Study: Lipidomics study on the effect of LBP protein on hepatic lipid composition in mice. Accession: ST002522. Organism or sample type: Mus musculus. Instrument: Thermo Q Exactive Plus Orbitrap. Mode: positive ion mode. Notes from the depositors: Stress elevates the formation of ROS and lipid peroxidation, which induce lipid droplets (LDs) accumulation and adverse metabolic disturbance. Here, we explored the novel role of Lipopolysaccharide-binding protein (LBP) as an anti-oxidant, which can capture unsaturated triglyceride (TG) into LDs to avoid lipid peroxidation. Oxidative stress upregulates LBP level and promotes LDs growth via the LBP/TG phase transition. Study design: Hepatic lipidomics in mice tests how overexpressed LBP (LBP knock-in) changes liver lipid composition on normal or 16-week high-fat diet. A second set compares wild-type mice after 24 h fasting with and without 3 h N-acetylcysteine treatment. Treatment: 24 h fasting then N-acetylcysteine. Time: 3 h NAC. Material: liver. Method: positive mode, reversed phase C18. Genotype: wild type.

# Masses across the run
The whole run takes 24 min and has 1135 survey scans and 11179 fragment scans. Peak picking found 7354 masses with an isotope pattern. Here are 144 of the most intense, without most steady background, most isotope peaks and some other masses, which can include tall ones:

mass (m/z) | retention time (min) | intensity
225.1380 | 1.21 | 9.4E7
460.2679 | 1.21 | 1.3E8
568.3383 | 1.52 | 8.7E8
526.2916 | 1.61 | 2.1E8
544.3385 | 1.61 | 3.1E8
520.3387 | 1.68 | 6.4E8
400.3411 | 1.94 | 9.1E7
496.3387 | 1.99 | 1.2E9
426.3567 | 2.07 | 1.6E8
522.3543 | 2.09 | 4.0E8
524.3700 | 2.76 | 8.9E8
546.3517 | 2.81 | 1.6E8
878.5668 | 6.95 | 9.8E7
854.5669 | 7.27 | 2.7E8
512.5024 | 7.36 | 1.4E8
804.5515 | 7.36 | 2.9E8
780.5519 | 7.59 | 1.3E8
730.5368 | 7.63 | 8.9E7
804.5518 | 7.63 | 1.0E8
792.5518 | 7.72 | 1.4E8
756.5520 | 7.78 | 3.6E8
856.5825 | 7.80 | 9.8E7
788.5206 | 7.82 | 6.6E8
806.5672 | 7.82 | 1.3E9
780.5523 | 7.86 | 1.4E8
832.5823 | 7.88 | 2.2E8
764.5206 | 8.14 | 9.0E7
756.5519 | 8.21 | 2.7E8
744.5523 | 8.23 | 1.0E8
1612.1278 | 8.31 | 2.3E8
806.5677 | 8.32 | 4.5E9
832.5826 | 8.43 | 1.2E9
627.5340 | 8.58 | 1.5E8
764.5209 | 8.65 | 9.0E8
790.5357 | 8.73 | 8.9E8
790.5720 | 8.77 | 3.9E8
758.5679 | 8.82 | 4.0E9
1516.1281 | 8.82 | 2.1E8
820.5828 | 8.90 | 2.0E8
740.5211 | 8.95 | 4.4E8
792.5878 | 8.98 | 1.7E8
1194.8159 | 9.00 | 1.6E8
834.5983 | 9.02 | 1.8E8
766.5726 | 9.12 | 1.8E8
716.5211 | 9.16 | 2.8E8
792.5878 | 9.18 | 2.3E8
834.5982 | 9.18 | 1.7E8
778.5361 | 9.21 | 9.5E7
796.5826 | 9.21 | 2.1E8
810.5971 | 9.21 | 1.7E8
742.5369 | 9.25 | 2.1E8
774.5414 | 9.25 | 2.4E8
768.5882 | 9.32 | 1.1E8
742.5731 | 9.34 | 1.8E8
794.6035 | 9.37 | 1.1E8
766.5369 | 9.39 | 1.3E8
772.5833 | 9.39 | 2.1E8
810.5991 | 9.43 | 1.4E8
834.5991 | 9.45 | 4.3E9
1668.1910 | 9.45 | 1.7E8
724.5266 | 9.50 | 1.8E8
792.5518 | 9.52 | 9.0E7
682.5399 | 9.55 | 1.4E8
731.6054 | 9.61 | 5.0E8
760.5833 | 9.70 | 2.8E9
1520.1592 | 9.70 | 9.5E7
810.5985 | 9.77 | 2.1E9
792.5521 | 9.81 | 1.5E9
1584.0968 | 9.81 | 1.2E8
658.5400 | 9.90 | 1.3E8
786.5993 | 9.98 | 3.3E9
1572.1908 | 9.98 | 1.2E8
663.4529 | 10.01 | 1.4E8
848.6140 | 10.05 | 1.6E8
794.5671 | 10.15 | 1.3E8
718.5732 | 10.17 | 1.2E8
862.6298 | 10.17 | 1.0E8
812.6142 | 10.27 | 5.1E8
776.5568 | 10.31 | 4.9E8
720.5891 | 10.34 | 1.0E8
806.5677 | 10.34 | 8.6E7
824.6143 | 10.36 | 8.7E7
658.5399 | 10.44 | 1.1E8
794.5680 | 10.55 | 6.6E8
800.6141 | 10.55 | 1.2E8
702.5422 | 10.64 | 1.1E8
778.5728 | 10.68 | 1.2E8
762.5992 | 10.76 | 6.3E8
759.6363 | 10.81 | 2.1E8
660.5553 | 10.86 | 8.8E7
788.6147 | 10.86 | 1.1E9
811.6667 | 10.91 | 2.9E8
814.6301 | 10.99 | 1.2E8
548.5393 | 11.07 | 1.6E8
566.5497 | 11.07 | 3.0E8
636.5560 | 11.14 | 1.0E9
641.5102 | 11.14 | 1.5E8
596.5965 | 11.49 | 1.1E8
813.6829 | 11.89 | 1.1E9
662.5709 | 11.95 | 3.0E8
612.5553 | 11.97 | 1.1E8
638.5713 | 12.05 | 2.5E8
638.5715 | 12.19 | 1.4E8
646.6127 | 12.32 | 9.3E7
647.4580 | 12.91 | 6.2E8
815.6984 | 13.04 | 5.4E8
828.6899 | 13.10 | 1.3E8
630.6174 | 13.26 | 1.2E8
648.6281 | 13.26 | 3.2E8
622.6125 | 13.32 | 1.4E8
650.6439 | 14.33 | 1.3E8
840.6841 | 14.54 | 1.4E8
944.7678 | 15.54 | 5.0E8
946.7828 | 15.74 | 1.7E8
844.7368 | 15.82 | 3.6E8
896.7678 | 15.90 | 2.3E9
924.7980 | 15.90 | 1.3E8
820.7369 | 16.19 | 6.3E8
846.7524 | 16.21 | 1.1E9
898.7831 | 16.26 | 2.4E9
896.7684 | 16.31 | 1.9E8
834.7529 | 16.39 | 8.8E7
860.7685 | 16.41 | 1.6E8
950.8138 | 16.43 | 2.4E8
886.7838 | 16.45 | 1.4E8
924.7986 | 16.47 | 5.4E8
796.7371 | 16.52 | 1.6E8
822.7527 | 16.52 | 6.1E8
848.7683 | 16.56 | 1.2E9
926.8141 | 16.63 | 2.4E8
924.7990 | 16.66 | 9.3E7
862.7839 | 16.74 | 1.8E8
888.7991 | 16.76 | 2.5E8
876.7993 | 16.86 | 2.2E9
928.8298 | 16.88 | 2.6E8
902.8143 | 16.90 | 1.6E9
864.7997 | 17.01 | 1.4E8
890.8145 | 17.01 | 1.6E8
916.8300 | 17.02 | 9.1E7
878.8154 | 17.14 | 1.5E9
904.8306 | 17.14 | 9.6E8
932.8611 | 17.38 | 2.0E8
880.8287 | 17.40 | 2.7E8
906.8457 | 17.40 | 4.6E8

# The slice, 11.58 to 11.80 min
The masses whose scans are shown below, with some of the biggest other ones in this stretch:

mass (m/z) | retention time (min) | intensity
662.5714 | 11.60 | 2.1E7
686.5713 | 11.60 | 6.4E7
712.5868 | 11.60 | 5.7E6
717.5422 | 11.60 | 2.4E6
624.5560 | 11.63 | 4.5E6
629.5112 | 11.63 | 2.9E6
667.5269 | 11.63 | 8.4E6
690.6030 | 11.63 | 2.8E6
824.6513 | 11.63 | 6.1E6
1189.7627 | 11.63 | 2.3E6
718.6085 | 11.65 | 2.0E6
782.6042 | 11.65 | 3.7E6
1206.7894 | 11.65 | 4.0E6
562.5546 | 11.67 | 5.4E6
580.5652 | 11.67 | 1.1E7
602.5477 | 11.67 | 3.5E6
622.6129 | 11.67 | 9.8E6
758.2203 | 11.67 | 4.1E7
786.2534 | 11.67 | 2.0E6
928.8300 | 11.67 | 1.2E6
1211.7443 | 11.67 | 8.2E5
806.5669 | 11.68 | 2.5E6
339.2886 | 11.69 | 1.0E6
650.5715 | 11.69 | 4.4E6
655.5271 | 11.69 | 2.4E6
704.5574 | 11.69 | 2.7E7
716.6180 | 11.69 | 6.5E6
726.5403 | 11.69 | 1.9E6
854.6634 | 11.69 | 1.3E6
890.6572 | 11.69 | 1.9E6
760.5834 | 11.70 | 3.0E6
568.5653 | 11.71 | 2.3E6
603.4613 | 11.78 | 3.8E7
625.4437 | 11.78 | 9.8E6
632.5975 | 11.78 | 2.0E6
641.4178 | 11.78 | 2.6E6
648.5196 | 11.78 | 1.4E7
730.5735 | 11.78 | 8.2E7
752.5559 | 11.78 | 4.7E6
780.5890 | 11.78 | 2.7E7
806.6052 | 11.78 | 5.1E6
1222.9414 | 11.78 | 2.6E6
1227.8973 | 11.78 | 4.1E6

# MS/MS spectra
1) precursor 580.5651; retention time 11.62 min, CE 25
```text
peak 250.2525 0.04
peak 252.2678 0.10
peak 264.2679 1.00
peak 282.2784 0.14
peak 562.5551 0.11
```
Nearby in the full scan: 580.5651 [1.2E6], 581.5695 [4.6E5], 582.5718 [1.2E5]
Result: Fragments are those of a ceramide. Mass fits Cer 18:1;O2/19:0, C37H73NO3, as [M+H]+.
Fragment ions: 250.2525 = C17H32N+; 264.2679 = C18H34N+; 282.2784 = C18H36NO+; 562.5551 = C37H72NO2+ (loss of H2O)

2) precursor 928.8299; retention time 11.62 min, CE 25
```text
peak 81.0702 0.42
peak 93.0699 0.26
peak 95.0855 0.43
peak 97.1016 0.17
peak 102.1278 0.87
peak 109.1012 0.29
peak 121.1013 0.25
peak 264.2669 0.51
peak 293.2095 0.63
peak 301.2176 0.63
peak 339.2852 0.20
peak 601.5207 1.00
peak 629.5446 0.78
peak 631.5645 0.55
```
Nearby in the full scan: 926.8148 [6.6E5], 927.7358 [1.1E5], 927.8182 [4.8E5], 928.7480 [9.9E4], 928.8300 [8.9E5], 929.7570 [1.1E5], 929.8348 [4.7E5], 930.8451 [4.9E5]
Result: Composition C59H110NO6+; not identified further. Confidence 0.99. Class: Glycerolipids.
Fragment ions: 81.0702 = C6H9+; 93.0699 = C7H9+; 95.0855 = C7H11+; 97.1016 = C7H13+; 109.1012 = C8H13+; 121.1013 = C9H13+; 301.2176 = C20H29O2+; 601.5207 = C39H69O4+; 631.5645 = C41H75O4+

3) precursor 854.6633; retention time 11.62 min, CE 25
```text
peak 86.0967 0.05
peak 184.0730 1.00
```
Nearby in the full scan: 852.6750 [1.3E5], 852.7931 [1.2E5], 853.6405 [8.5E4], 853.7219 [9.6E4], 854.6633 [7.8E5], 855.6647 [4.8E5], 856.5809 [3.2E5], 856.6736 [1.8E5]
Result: Tentative composition C49H93NO8P+. A better scan would help confirm this. Confidence 0.83.
Fragment ions: 86.0967 = C5H12N+; 184.0730 = C5H15NO4P+

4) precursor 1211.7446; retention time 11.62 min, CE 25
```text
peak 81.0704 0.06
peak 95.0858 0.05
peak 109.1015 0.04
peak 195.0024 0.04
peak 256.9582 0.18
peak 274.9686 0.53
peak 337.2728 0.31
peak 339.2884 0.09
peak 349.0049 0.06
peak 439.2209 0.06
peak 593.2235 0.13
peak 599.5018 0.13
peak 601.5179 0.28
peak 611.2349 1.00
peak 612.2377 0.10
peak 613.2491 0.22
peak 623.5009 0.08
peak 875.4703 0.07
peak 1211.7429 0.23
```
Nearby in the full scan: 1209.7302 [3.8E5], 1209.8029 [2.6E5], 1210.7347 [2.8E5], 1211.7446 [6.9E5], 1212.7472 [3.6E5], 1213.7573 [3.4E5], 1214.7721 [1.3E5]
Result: Tentative composition C63H114NaO16P2+. This ion alone may not settle the call. Some main peaks are unassigned, so the spectrum may be mixed.

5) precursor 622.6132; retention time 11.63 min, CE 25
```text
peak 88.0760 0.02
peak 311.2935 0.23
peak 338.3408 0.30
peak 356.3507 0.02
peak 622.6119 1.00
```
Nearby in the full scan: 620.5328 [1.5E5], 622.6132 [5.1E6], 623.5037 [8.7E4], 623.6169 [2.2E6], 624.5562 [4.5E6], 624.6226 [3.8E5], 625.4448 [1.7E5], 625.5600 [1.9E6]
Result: Composition C40H80NO3+; not identified further. Confidence 1.00.
Fragment ions: 88.0760 = C4H10NO+; 338.3408 = C22H44NO+; 622.6119 = C40H80NO3+ precursor

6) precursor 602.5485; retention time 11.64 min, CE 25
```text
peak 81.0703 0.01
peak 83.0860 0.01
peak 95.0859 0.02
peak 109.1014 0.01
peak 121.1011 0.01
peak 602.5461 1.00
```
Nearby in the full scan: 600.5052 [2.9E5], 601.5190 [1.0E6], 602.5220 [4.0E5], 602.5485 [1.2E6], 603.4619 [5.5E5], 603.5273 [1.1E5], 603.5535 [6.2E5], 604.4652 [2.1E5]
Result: Appears at about the same time as scan 1, and the two masses fit one molecule, C37H73NO3, as [M+H]+ there and [M+Na]+ here. Lipid Cer 37:1;O2 (C37H73NO3, [M+Na]+); chains and positions are not fixed. This ion alone may not settle the call. Confidence 0.92.
Fragment ions: 81.0703 = C6H9+; 83.0860 = C6H11+; 95.0859 = C7H11+; 109.1014 = C8H13+; 121.1011 = C9H13+; 602.5461 = C37H73NNaO3+ precursor

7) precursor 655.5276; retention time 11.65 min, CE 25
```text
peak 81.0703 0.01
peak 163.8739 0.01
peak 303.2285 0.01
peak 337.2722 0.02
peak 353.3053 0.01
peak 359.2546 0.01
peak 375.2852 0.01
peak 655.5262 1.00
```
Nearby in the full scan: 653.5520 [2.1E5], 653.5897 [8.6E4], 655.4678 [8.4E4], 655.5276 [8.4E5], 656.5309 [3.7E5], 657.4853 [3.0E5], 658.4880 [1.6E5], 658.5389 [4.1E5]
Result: Composition C40H72NaO5+; not identified further. This ion alone may not settle the call.

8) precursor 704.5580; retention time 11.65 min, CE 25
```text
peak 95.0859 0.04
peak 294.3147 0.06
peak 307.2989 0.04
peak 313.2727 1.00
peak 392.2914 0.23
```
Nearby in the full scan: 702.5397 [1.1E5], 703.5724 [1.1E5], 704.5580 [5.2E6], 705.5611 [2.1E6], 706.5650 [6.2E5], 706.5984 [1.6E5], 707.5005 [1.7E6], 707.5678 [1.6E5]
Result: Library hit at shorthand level: PE O-34:1 | C39H78NO7P | [M+H]+.
Fragment ions: 95.0859 = C7H11+; 392.2914 = C20H43NO4P+

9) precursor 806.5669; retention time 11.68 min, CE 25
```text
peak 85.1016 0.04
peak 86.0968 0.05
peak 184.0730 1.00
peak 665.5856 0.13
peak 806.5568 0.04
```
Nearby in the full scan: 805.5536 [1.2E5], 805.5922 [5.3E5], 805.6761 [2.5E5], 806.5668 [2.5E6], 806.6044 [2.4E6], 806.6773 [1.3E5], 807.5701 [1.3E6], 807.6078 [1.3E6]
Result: Lipid PC 38:6 (C46H80NO8P, [M+H]+); chains and positions are not fixed. Confidence 0.94.
Fragment ions: 85.1016 = C6H13+; 86.0968 = C5H12N+; 184.0730 = C5H15NO4P+; 665.5856 = C45H77O3+

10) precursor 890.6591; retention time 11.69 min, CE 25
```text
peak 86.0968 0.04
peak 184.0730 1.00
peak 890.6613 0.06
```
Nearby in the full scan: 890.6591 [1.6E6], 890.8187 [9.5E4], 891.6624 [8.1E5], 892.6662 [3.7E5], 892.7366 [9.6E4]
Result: Lipid: PC 44:6 (C52H92NO8P, [M+H]+). Only the total of carbons and double bonds is known.
Fragment ions: 86.0968 = C5H12N+; 184.0730 = C5H15NO4P+; 890.6613 = C52H93NO8P+ precursor

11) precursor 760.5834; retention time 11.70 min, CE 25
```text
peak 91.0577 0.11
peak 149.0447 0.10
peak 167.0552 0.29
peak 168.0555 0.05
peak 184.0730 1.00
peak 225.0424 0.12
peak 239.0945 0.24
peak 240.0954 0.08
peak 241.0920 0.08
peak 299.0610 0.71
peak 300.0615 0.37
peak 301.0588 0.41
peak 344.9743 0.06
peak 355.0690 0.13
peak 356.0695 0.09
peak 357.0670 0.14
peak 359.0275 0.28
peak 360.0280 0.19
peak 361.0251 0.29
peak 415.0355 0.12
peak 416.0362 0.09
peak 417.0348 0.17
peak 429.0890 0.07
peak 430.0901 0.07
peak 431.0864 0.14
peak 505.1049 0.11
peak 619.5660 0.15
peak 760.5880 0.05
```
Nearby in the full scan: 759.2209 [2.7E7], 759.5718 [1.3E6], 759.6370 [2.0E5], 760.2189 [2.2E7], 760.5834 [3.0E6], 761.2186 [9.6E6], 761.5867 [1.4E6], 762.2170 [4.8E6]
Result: Tentative composition C42H83NO8P+. The spectrum may be mixed.

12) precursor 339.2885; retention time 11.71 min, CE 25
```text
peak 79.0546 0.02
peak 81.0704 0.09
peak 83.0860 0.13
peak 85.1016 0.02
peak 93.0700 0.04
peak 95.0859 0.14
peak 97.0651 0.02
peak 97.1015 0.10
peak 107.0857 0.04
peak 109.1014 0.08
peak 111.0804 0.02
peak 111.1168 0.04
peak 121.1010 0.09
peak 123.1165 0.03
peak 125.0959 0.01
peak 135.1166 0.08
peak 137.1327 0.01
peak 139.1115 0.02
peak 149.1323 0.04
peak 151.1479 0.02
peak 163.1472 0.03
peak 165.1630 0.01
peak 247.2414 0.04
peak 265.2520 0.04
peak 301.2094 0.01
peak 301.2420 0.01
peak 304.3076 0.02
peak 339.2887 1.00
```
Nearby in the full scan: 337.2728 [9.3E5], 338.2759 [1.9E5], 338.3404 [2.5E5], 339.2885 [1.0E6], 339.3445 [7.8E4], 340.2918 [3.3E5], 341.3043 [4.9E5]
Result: Composition C21H39O3+; not identified further. Confidence 1.00.
Fragment ions: 79.0546 = C6H7+; 81.0704 = C6H9+; 83.0860 = C6H11+; 85.1016 = C6H13+; 93.0700 = C7H9+; 95.0859 = C7H11+; 97.0651 = C6H9O+; 97.1015 = C7H13+; 107.0857 = C8H11+; 109.1014 = C8H13+; 111.0804 = C7H11O+; 111.1168 = C8H15+; 121.1010 = C9H13+; 123.1165 = C9H15+; 125.0959 = C8H13O+; 135.1166 = C10H15+; 137.1327 = C10H17+; 139.1115 = C9H15O+; 149.1323 = C11H17+; 151.1479 = C11H19+; 247.2414 = C18H31+ (loss of C3H8O3); 265.2520 = C18H33O+ (loss of C3H6O2); 339.2887 = C21H39O3+ precursor

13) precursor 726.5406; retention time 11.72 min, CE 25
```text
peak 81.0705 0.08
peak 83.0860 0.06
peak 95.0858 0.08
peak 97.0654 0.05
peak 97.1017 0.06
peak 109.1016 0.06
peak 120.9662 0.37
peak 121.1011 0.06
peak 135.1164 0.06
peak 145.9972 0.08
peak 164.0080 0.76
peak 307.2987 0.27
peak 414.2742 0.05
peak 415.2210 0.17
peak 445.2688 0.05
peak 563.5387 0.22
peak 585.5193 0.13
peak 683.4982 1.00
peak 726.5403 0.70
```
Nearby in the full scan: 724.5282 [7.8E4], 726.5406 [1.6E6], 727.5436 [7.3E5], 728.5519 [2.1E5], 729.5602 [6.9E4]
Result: Elutes with scan 8, and the two masses fit one molecule, C39H78NO7P, as [M+H]+ there and [M+Na]+ here. So this ion is probably C39H78NNaO7P+.
Fragment ions: 81.0705 = C6H9+; 83.0860 = C6H11+; 95.0858 = C7H11+; 97.0654 = C6H9O+; 97.1017 = C7H13+; 109.1016 = C8H13+; 121.1011 = C9H13+; 135.1164 = C10H15+; 145.9972 = C2H6NNaO3P+; 164.0080 = C2H8NNaO4P+; 414.2742 = C20H42NNaO4P+; 415.2210 = C19H37NaO6P+; 445.2688 = C21H43NaO6P+; 683.4982 = C37H73NaO7P+ (loss of C2H5N); 726.5403 = C39H78NNaO7P+ precursor

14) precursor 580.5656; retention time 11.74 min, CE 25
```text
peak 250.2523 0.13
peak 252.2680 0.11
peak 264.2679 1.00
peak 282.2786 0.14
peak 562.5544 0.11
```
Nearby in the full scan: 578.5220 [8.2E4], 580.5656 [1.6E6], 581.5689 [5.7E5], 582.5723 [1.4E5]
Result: Fragments are those of a ceramide. Mass fits Cer 18:1;O2/19:0, C37H73NO3, as [M+H]+. Double-bond positions are not determined.
Fragment ions: 250.2523 = C17H32N+; 252.2680 = C17H34N+; 264.2679 = C18H34N+; 282.2786 = C18H36NO+; 562.5544 = C37H72NO2+ (loss of H2O)

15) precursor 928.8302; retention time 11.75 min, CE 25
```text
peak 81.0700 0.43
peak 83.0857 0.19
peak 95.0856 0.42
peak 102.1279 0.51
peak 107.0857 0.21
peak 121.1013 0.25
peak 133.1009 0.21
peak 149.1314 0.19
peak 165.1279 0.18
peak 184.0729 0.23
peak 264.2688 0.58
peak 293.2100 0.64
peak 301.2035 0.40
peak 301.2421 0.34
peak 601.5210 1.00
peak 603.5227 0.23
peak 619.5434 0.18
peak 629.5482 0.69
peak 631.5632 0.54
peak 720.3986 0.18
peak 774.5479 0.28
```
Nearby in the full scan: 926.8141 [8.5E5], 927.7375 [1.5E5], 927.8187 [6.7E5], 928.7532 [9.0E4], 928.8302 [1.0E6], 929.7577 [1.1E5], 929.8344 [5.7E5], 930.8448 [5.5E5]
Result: Composition C59H110NO6+; not identified further. Confidence 1.00.
Fragment ions: 81.0700 = C6H9+; 83.0857 = C6H11+; 95.0856 = C7H11+; 107.0857 = C8H11+; 121.1013 = C9H13+; 133.1009 = C10H13+; 165.1279 = C11H17O+; 264.2688 = C18H34N+; 301.2035 = C19H27NO2+•; 601.5210 = C39H69O4+

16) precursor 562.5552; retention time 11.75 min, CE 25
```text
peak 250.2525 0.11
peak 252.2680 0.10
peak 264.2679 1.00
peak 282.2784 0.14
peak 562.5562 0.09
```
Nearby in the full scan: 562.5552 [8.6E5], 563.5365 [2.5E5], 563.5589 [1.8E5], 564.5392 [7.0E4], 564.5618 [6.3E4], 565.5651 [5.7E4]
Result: Appears at about the same time as scan 1, and together they fit one molecule, C37H73NO3, as [M+H]+ there and [M+H-H2O]+ here. [M+H-H2O]+ of Cer 18:1;O2/19:0, C37H73NO3 (rule-based lipid annotation).
Fragment ions: 250.2525 = C17H32N+; 252.2680 = C17H34N+; 264.2679 = C18H34N+; 282.2784 = C18H36NO+; 562.5562 = C37H72NO2+ precursor

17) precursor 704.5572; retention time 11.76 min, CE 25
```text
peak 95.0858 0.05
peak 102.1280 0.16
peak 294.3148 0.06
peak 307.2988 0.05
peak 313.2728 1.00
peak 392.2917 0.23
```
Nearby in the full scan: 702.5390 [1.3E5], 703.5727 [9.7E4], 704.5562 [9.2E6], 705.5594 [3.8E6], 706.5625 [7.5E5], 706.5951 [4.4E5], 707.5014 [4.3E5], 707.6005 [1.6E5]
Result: Lipid PE O-34:1 (C39H78NO7P, [M+H]+), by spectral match.
Fragment ions: 95.0858 = C7H11+; 294.3148 = C20H40N+; 392.2917 = C20H43NO4P+

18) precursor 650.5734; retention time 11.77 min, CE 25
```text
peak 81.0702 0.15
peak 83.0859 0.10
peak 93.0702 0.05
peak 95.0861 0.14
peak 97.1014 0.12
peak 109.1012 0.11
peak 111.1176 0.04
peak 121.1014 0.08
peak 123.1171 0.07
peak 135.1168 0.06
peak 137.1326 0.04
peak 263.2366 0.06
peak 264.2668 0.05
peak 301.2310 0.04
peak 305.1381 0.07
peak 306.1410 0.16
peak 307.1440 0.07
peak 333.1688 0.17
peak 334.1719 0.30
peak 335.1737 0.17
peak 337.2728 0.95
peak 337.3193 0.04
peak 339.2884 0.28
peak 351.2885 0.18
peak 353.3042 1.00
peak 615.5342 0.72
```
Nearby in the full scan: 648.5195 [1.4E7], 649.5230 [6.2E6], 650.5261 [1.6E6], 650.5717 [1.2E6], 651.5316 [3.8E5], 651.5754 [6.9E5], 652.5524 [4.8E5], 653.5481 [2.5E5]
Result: Likely formula C40H72O5 ([M+NH4]+, ion C40H76NO5+). Confidence 0.96. Class: Glycerolipids.
Fragment ions: 81.0702 = C6H9+; 83.0859 = C6H11+; 93.0702 = C7H9+; 95.0861 = C7H11+; 97.1014 = C7H13+; 109.1012 = C8H13+; 111.1176 = C8H15+; 121.1014 = C9H13+; 123.1171 = C9H15+; 135.1168 = C10H15+; 137.1326 = C10H17+; 263.2366 = C18H31O+; 337.2728 = C21H37O3+; 351.2885 = C22H39O3+; 353.3042 = C22H41O3+; 615.5342 = C40H71O4+ (loss of H2O + NH3)

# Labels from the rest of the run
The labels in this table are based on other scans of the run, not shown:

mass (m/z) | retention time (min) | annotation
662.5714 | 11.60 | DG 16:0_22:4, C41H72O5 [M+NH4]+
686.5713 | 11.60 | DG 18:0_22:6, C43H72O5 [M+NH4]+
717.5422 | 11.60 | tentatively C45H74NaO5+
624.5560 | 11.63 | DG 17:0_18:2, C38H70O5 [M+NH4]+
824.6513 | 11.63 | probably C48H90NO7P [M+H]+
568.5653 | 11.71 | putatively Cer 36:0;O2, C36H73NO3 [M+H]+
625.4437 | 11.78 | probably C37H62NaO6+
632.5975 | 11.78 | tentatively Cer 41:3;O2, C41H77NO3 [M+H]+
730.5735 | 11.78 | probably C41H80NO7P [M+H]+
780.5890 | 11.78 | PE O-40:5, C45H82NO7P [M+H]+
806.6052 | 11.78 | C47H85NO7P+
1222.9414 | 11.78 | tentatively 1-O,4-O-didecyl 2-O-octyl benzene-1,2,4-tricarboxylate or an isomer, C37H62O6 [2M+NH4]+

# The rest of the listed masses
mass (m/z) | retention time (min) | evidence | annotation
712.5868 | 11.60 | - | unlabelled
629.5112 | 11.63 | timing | probably [M+Na]+ of the molecule that gives 624.5560 (DG 17:0_18:2)
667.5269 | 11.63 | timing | probably [M+Na]+ of the molecule that gives 662.5714 (DG 16:0_22:4)
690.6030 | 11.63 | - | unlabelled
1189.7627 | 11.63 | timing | probably [M+H]+ of the molecule that gives 1211.7443 (tentatively C63H114O16P2)
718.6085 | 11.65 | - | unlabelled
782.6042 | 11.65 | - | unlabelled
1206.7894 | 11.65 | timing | probably [M+NH4]+ of the molecule that gives 1211.7443 (tentatively C63H114O16P2)
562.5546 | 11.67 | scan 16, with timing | probably [M+H-H2O]+ of the molecule that gives 580.5652 (Cer 18:1;O2/19:0)
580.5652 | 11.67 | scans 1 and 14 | Cer 18:1;O2/19:0, C37H73NO3 [M+H]+
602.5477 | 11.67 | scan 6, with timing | probably [M+Na]+ of the molecule that gives 580.5652 (Cer 18:1;O2/19:0)
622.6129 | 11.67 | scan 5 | C40H80NO3+
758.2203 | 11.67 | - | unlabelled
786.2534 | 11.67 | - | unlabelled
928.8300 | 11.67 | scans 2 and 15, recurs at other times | C59H110NO6+ (perhaps background, or a peak's tail)
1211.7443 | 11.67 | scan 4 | tentatively C63H114NaO16P2+ (the spectrum may be mixed), which with 1189.7627 and 1206.7894 fits [M+Na]+ of C63H114O16P2
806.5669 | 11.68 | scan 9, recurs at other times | PC 38:6, C46H80NO8P [M+H]+ (perhaps background, or a peak's tail)
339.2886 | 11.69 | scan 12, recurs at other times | C21H39O3+ (perhaps background, or a peak's tail)
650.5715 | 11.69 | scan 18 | probably C40H72O5 [M+NH4]+
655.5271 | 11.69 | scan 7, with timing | probably [M+Na]+ of the molecule that gives 650.5715 (C40H72O5)
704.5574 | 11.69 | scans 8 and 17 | putatively PE O-34:1, C39H78NO7P [M+H]+
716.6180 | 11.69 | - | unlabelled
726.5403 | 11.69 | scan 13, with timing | probably [M+Na]+ of the molecule that gives 704.5574 (putatively PE O-34:1)
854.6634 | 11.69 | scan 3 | tentatively C49H93NO8P+
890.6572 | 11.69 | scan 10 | PC 44:6, C52H92NO8P [M+H]+
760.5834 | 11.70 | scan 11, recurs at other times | tentatively C42H83NO8P+ (the spectrum may be mixed) (perhaps background, or a peak's tail)
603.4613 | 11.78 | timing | probably [M+H]+ of the molecule that gives 1222.9414 (C37H62O6)
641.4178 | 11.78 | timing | probably [M+K]+ of the molecule that gives 625.4437 (C37H62O6)
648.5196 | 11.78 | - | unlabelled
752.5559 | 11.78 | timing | probably [M+Na]+ of the molecule that gives 730.5735 (C41H80NO7P)
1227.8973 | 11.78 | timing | probably [2M+Na]+ of the molecule that gives 1222.9414 (C37H62O6)

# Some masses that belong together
- At 11.60 min, 2 masses probably come from one molecule, DG 16:0_22:4 (C41H72O5): 662.5714 [M+NH4]+ and 667.5269 [M+Na]+.
- At 11.63 min, 2 masses probably come from one molecule, DG 17:0_18:2 (C38H70O5): 624.5560 [M+NH4]+ and 629.5112 [M+Na]+.
- At 11.67 min, 3 masses probably come from one molecule, Cer 18:1;O2/19:0 (C37H73NO3): 580.5652 [M+H]+, 602.5477 [M+Na]+ and 562.5546 [M+H-H2O]+.
- At 11.67 min, 3 masses probably come from one molecule, C63H114O16P2: 1211.7443 [M+Na]+, 1189.7627 [M+H]+ and 1206.7894 [M+NH4]+.
- At 11.69 min, 2 masses probably come from one molecule, putatively PE O-34:1 (C39H78NO7P): 704.5574 [M+H]+ and 726.5403 [M+Na]+.
- At 11.69 min, 2 masses probably come from one molecule, C40H72O5: 650.5715 [M+NH4]+ and 655.5271 [M+Na]+.
- At 11.78 min, 3 masses probably come from one molecule, tentatively 1-O,4-O-didecyl 2-O-octyl benzene-1,2,4-tricarboxylate or an isomer (C37H62O6): 1222.9414 [2M+NH4]+, 603.4613 [M+H]+ and 1227.8973 [2M+Na]+.
- At 11.78 min, 2 masses probably come from one molecule, C41H80NO7P: 730.5735 [M+H]+ and 752.5559 [M+Na]+.
- At 11.78 min, 2 masses probably come from one molecule, C37H62O6: 625.4437 [M+Na]+ and 641.4178 [M+K]+.